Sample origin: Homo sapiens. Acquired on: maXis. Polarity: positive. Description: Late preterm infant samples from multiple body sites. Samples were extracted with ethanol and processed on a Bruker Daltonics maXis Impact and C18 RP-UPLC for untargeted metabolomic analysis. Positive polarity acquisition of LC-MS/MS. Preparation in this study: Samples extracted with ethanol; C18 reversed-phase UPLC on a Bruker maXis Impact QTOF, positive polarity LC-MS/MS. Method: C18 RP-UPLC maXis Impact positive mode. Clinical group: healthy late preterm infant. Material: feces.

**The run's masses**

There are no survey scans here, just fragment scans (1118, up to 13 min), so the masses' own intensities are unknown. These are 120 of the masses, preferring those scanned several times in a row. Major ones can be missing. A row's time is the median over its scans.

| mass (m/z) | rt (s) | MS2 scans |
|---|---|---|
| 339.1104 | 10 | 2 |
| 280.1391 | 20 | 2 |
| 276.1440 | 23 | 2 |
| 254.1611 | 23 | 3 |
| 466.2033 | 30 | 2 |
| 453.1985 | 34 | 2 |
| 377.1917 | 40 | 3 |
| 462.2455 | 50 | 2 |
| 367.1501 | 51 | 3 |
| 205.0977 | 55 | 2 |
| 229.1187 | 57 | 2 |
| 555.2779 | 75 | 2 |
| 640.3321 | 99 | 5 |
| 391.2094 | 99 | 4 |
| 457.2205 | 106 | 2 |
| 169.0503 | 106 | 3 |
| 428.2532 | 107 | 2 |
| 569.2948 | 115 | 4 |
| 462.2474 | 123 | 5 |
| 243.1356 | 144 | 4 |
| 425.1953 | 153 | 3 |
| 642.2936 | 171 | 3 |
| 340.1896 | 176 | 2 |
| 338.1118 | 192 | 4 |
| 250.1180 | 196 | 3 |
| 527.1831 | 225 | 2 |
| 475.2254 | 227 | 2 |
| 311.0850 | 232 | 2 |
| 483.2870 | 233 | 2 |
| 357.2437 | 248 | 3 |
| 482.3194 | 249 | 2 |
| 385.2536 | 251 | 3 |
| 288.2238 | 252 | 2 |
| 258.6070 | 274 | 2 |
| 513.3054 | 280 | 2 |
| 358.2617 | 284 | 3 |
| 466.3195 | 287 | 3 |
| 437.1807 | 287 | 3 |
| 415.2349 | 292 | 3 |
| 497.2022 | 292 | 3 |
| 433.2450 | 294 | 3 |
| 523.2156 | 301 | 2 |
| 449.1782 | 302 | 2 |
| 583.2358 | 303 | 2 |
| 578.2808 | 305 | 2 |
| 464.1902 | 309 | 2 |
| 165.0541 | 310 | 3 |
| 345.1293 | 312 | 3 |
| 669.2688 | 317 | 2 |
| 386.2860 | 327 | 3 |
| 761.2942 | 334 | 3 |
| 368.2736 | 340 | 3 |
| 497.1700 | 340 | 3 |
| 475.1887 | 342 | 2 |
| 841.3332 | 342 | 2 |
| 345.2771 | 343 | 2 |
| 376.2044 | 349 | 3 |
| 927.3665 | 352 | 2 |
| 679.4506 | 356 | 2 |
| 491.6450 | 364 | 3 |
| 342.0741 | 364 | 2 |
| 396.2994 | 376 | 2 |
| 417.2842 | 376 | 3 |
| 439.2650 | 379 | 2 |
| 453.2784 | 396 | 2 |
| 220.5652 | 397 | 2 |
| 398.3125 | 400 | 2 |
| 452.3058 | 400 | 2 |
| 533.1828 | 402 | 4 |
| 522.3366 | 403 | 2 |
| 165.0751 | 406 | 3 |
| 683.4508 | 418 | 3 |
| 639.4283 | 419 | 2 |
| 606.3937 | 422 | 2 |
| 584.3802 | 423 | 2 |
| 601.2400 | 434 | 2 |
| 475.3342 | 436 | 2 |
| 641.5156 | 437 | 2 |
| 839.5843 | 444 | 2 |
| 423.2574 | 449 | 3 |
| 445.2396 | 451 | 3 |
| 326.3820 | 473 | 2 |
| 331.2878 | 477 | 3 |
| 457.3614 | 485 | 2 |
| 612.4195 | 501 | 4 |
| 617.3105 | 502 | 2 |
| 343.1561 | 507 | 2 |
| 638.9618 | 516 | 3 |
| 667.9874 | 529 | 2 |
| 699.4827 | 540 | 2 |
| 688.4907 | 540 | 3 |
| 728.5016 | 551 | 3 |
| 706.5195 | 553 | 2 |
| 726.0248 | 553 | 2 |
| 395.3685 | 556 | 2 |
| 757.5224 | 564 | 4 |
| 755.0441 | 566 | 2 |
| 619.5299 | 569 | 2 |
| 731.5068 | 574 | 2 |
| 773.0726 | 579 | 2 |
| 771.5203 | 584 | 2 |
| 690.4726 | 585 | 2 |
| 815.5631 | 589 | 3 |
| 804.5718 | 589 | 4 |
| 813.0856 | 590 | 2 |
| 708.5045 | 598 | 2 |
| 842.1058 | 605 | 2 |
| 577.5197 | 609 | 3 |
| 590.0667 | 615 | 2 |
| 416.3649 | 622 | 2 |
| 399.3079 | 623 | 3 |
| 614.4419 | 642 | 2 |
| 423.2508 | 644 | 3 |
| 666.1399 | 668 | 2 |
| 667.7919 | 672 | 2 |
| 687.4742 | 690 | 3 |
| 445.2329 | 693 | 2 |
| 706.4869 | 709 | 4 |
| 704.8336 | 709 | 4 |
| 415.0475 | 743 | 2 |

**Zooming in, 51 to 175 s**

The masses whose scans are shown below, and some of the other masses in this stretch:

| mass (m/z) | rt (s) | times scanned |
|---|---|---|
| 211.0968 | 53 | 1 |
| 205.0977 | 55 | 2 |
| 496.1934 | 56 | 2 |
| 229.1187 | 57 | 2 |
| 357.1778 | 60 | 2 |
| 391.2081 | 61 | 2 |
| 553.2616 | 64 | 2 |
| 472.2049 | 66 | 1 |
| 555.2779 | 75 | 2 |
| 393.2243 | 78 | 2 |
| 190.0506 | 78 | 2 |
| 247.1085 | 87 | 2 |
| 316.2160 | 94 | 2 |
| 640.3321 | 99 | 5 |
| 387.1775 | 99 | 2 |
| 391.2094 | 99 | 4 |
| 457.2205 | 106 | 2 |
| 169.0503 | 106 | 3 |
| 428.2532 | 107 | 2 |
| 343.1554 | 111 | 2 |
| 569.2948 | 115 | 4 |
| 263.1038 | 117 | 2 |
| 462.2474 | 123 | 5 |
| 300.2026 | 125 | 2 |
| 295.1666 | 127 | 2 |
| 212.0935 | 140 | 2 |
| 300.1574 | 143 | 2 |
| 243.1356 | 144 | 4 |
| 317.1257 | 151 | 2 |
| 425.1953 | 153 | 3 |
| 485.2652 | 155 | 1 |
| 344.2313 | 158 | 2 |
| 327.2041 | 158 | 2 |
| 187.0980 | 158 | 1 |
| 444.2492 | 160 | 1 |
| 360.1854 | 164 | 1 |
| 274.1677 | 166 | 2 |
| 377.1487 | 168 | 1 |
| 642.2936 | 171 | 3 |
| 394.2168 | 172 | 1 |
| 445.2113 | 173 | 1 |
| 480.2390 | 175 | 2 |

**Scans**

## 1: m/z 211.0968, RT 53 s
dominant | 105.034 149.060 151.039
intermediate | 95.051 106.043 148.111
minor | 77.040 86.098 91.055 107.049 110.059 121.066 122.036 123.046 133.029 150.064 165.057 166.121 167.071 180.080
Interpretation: Likely formula C11H14O4 ([M+H]+, ion C11H15O4+). Confidence 0.92. Class: Benzene and substituted derivatives.
Ranked candidates for C11H14O4 [M+H]+: 2-(2-Hydroxyethoxy)ethyl benzoate, O=C(OCCOCCO)c1ccccc1 0.62 | other 0.38
Annotated peaks: 167.071: C9H11O3+ | 165.057: C9H9O3+ | 151.039: C8H7O3+ | 149.060: C9H9O2+ | 133.029: C8H5O2+ | 123.046: C7H7O2+ | 121.066: C8H9O+ | 107.049: C7H7O+ | 105.034: C7H5O+ | 95.051: C6H7O+ | 91.055: C7H7+ | 77.040: C6H5+

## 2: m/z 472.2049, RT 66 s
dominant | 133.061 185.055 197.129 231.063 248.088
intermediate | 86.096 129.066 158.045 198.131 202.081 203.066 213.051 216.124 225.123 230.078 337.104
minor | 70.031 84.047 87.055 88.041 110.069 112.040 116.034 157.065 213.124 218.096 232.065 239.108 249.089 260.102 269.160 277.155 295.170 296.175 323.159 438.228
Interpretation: Likely formula C19H29N5O9 ([M+H]+, ion C19H30N5O9+). Confidence 0.94.
Annotated peaks: 277.155: C15H21N2O3+ | 249.089: C12H13N2O4+ | 248.088: C8H14N3O6+ | 239.108: C16H15O2+ | 231.063: C8H11N2O6+ | 230.078: C8H12N3O5+ | 213.124: C10H17N2O3+ | 213.051: C8H9N2O5+ | 203.066: C7H11N2O5+ | 197.129: C10H17N2O2+ | 185.055: C7H9N2O4+ | 157.065: C11H9O+ | 133.061: C4H9N2O3+ | 129.066: C5H9N2O2+ | 116.034: C4H6NO3+ | 112.040: C5H6NO2+ | 88.041: C3H6NO2+ | 87.055: C3H7N2O+ | 86.096: C5H12N+

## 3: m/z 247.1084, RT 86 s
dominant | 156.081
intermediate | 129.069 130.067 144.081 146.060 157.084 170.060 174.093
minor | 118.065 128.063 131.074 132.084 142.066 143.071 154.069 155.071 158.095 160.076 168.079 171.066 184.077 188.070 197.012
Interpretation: Likely formula C13H14N2O3 ([M+H]+, ion C13H15N2O3+). Confidence 0.99.
Ranked candidates for C13H14N2O3 [M+H]+: O=C(O)C1Cc2c([nH]c3ccccc23)C(CO)N1 0.38 | 3-(2-acetyl-1H-indol-3-yl)-2-aminopropanoic acid, CC(=O)c1[nH]c2ccccc2c1CC(N)C(=O)O 0.04 | 3-(3-acetylindol-3-yl)-2-aminopropanoic acid, CC(=O)C1(CC(N)C(=O)O)C=Nc2ccccc21 0.03 | other 0.55
Annotated peaks: 188.070: C11H10NO2+ | 184.077: C12H10NO+ | 174.093: C11H12NO+ | 170.060: C11H8NO+ | 160.076: C10H10NO+ | 158.095: C11H12N+ | 156.081: C11H10N+ | 155.071: C8H11O3+ | 146.060: C9H8NO+ | 144.081: C10H10N+ | 143.071: C7H11O3+ | 142.066: C10H8N+ | 130.067: C9H8N+ | 129.069: C10H9+ | 118.065: C8H8N+

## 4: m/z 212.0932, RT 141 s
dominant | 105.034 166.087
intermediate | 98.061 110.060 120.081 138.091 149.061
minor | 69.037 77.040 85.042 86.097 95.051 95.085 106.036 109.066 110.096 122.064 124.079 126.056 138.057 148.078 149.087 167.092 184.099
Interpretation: Composition C10H14NO4+; not identified further. Confidence 0.92.
Annotated peaks: 184.099: C9H14NO3+ | 166.087: C9H12NO2+ | 149.061: C9H9O2+ | 148.078: C9H10NO+ | 138.091: C8H12NO+ | 120.081: C8H10N+ | 110.096: C7H12N+ | 110.060: C6H8NO+ | 109.066: C7H9O+ | 105.034: C7H5O+ | 98.061: C5H8NO+

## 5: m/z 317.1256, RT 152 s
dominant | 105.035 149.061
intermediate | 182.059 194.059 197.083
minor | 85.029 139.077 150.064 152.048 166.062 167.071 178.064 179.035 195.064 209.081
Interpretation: Likely formula C14H20O8 ([M+H]+, ion C14H21O8+). This scan alone may not settle the call. Confidence 0.78.
Annotated peaks: 209.081: C11H13O4+ | 197.083: C10H13O4+ | 167.071: C9H11O3+ | 149.061: C9H9O2+ | 139.077: C8H11O2+ | 105.035: C7H5O+

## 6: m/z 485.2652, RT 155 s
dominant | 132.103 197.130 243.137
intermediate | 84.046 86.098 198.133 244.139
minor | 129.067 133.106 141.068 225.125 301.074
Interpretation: Best ion formula, uncertain: C22H37N4O8+. Confidence 0.90. Class: Carboxylic acids and derivatives.
Annotated peaks: 225.125: C11H17N2O3+ | 197.130: C10H17N2O2+ | 141.068: C6H9N2O2+ | 132.103: C6H14NO2+ | 86.098: C5H12N+ | 84.046: C4H6NO+

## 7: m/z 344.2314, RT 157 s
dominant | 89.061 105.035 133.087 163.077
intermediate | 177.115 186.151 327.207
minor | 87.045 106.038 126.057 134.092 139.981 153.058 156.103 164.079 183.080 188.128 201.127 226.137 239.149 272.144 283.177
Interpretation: [M+NH4]+ of C14H30O8, probably heptaethylene glycol, OCCOCCOCCOCCOCCOCCOCCO. Confidence 0.87. Class: Organooxygen compounds.
Ranked candidates for C14H30O8 [M+NH4]+: heptaethylene glycol, OCCOCCOCCOCCOCCOCCOCCO 0.87 | other 0.13
Annotated peaks: 186.151: C10H20NO2+ | 177.115: C8H17O4+ (piece *CCOCCOCCOCCO) | 163.077: C10H11O2+ | 133.087: C6H13O3+ (piece *CCOCCOCCO) | 105.035: C7H5O+ | 89.061: C4H9O2+ (piece *CCOCCO) | 87.045: C4H7O2+

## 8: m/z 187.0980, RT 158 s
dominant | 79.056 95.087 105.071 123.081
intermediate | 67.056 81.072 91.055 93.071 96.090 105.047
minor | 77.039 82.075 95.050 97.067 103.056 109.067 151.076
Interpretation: Likely formula C9H14O4 ([M+H]+, ion C9H15O4+). This scan alone may not settle the call. Confidence 0.86.
Annotated peaks: 151.076: C9H11O2+ | 123.081: C8H11O+ | 105.071: C8H9+ | 103.056: C8H7+ | 95.087: C7H11+ | 95.050: C6H7O+ | 93.071: C7H9+ | 91.055: C7H7+ | 81.072: C6H9+ | 79.056: C6H7+ | 67.056: C5H7+

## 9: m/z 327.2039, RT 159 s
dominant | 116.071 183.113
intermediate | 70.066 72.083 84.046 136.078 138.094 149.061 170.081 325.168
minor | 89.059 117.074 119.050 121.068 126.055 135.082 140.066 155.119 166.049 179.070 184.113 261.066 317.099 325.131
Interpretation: Appears at about the same time as scan 7, and the two masses fit one molecule, C14H30O8, as [M+NH4]+ there and [M+H]+ here. From this scan alone: Small ions: 116.071 C5H10NO2+, 89.059 C4H9O2+, 84.046 C4H6NO+, 72.083 C4H10N+, 70.066 C4H8N+.

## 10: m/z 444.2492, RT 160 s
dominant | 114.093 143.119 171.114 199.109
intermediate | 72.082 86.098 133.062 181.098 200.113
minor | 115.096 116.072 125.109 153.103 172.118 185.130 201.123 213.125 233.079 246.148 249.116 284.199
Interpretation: Likely formula C19H33N5O7 ([M+H]+, ion C19H34N5O7+). Confidence 0.81.
Annotated peaks: 213.125: C10H17N2O3+ | 199.109: C9H15N2O3+ | 185.130: C9H17N2O2+ | 181.098: C9H13N2O2+ | 171.114: C8H15N2O2+ | 153.103: C8H13N2O+ | 143.119: C7H15N2O+ | 133.062: C4H9N2O3+ | 125.109: C7H13N2+ | 116.072: C5H10NO2+ | 114.093: C6H12NO+ | 86.098: C5H12N+ | 72.082: C4H10N+

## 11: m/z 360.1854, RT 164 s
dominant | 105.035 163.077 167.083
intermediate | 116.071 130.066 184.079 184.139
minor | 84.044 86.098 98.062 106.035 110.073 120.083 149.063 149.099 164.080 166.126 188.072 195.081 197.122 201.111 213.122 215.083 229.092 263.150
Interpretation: Composition C20H26NO5+; not identified further. This scan alone may not settle the call. Confidence 0.90.
Annotated peaks: 201.111: C10H17O4+ | 195.081: C14H11O+ | 188.072: C11H10NO2+ | 163.077: C10H11O2+ | 130.066: C9H8N+ | 116.071: C5H10NO2+ | 105.035: C7H5O+ | 98.062: C5H8NO+ | 86.098: C5H12N+ | 84.044: C4H6NO+

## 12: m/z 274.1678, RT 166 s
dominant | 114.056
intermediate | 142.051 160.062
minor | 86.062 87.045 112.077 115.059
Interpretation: Likely formula C13H23NO5 ([M+H]+, ion C13H24NO5+). Confidence 0.96. Class: Carboxylic acids and derivatives.
Ranked candidates for C13H23NO5 [M+H]+: CCCCCC(=O)CC(NCCCC(=O)O)C(=O)O (in silico) 0.21 | other 0.79
Annotated peaks: 160.062: C6H10NO4+ | 142.051: C6H8NO3+ | 114.056: C5H8NO2+ | 112.077: C6H10NO+ | 87.045: C4H7O2+ | 86.062: C4H8NO+

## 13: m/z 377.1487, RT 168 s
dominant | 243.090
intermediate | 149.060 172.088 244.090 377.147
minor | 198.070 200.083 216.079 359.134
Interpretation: C17H20N4O6, [M+H]+: Riboflavin or an isomer (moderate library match). Cc1cc2nc3c(=O)[nH]c(=O)nc-3n(CC(O)C(O)C(O)CO)c2cc1C. (Organoheterocyclic compounds > Pteridines and derivatives).
Annotated peaks: 377.147: C17H21N4O6+ (precursor) | 359.134: C17H19N4O5+ | 200.083: C11H10N3O+ | 172.088: C10H10N3+

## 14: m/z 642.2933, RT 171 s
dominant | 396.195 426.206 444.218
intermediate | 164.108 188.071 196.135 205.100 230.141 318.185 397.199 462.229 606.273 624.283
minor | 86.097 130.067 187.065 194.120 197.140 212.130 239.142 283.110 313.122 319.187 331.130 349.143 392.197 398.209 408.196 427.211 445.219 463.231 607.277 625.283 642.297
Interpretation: Best ion formula, uncertain: C29H44N3O13+. Confidence 0.53.
Annotated peaks: 642.297: C29H44N3O13+ (precursor) | 624.283: C29H42N3O12+ | 606.273: C29H40N3O11+ | 426.206: C16H32N3O10+ | 408.196: C16H30N3O9+ | 230.141: C11H20NO4+ | 212.130: C11H18NO3+ | 196.135: C11H18NO2+ | 194.120: C11H16NO2+ | 188.071: C11H10NO2+ | 164.108: C10H14NO+ | 130.067: C9H8N+

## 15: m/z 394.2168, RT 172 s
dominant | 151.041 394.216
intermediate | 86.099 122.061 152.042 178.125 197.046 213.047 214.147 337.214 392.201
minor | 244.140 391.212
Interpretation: Best ion formula, uncertain: C23H28N3O3+. This scan alone may not settle the call. Confidence 0.75.
Ranked candidates for C23H27N3O3 [M+H]+: CCOc1cc(C(=O)N(C)CCCc2cc(-c3ccccc3)n[nH]2)ccc1OC 0.05 | CCOc1ccc(C(=O)NCCCc2cn(-c3ccccc3)nc2C)cc1OC 0.03 | CCOc1ccc(C(=O)N2CCCN(Cc3ccc(C#N)cc3)CC2)cc1OC 0.03 | other 0.89
Annotated peaks: 394.216: C23H28N3O3+ (precursor) | 178.125: C11H16NO+ | 151.041: C8H7O3+ | 122.061: C7H8NO+ | 86.099: C5H12N+

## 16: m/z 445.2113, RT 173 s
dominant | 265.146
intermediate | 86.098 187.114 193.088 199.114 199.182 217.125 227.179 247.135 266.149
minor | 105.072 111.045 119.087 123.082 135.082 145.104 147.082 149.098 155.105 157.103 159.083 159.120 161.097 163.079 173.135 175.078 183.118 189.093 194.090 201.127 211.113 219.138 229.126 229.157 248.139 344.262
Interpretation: Losses from the precursor: C6H12O6 to 265.146. Small ions: 86.098 C5H12N+.

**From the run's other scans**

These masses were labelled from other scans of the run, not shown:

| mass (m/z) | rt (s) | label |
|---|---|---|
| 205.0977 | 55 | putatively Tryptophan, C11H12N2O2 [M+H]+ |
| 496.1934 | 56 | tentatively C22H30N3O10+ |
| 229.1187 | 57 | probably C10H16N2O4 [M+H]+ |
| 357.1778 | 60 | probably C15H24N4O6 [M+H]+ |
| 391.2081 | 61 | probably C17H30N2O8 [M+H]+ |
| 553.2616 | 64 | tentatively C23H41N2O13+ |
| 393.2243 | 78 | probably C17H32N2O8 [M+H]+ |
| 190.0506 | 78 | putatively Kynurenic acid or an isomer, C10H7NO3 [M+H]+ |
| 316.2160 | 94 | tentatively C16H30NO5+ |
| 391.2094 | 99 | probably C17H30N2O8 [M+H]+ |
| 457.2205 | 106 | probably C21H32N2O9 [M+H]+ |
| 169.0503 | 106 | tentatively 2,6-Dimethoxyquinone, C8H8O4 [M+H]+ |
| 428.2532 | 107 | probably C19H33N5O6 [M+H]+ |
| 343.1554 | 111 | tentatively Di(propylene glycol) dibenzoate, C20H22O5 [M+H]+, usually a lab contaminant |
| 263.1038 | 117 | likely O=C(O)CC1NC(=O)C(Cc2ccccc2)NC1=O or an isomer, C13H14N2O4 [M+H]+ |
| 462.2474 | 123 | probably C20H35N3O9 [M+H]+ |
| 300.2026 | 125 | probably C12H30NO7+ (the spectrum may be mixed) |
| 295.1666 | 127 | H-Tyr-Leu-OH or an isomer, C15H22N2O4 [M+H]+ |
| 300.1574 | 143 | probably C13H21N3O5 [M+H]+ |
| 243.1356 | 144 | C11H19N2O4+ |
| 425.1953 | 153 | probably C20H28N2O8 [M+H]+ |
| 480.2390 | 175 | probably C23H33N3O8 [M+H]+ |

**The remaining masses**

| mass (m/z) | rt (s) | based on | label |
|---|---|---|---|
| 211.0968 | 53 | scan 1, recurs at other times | probably C11H14O4 [M+H]+ (perhaps background, or a peak's tail) |
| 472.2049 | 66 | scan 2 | probably C19H29N5O9 [M+H]+ |
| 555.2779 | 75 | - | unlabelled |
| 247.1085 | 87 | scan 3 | probably C13H14N2O3 [M+H]+ |
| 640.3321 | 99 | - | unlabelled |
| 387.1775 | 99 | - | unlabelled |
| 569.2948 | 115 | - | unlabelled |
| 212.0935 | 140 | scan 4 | C10H14NO4+ |
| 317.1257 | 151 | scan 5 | probably C14H20O8 [M+H]+ |
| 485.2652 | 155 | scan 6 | tentatively C22H37N4O8+ |
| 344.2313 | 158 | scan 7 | likely heptaethylene glycol, C14H30O8 [M+NH4]+, usually a lab contaminant |
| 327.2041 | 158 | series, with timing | probably [M+H]+ of the molecule that gives 344.2313 (likely heptaethylene glycol), usually a lab contaminant |
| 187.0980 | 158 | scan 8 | probably C9H14O4 [M+H]+ |
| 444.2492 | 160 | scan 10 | probably C19H33N5O7 [M+H]+ |
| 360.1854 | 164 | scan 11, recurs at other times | probably C20H26NO5+ (perhaps background, or a peak's tail) |
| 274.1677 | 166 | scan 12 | probably C13H23NO5 [M+H]+ |
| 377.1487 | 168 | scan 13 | tentatively Riboflavin or an isomer, C17H20N4O6 [M+H]+ |
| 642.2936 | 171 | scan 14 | tentatively C29H44N3O13+ |
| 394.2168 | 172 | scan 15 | tentatively C23H28N3O3+ |
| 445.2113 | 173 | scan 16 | unlabelled |

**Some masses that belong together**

- At 158 s, 2 masses probably come from one molecule, likely heptaethylene glycol (C14H30O8), usually a lab contaminant: 344.2313 [M+NH4]+ and 327.2041 [M+H]+.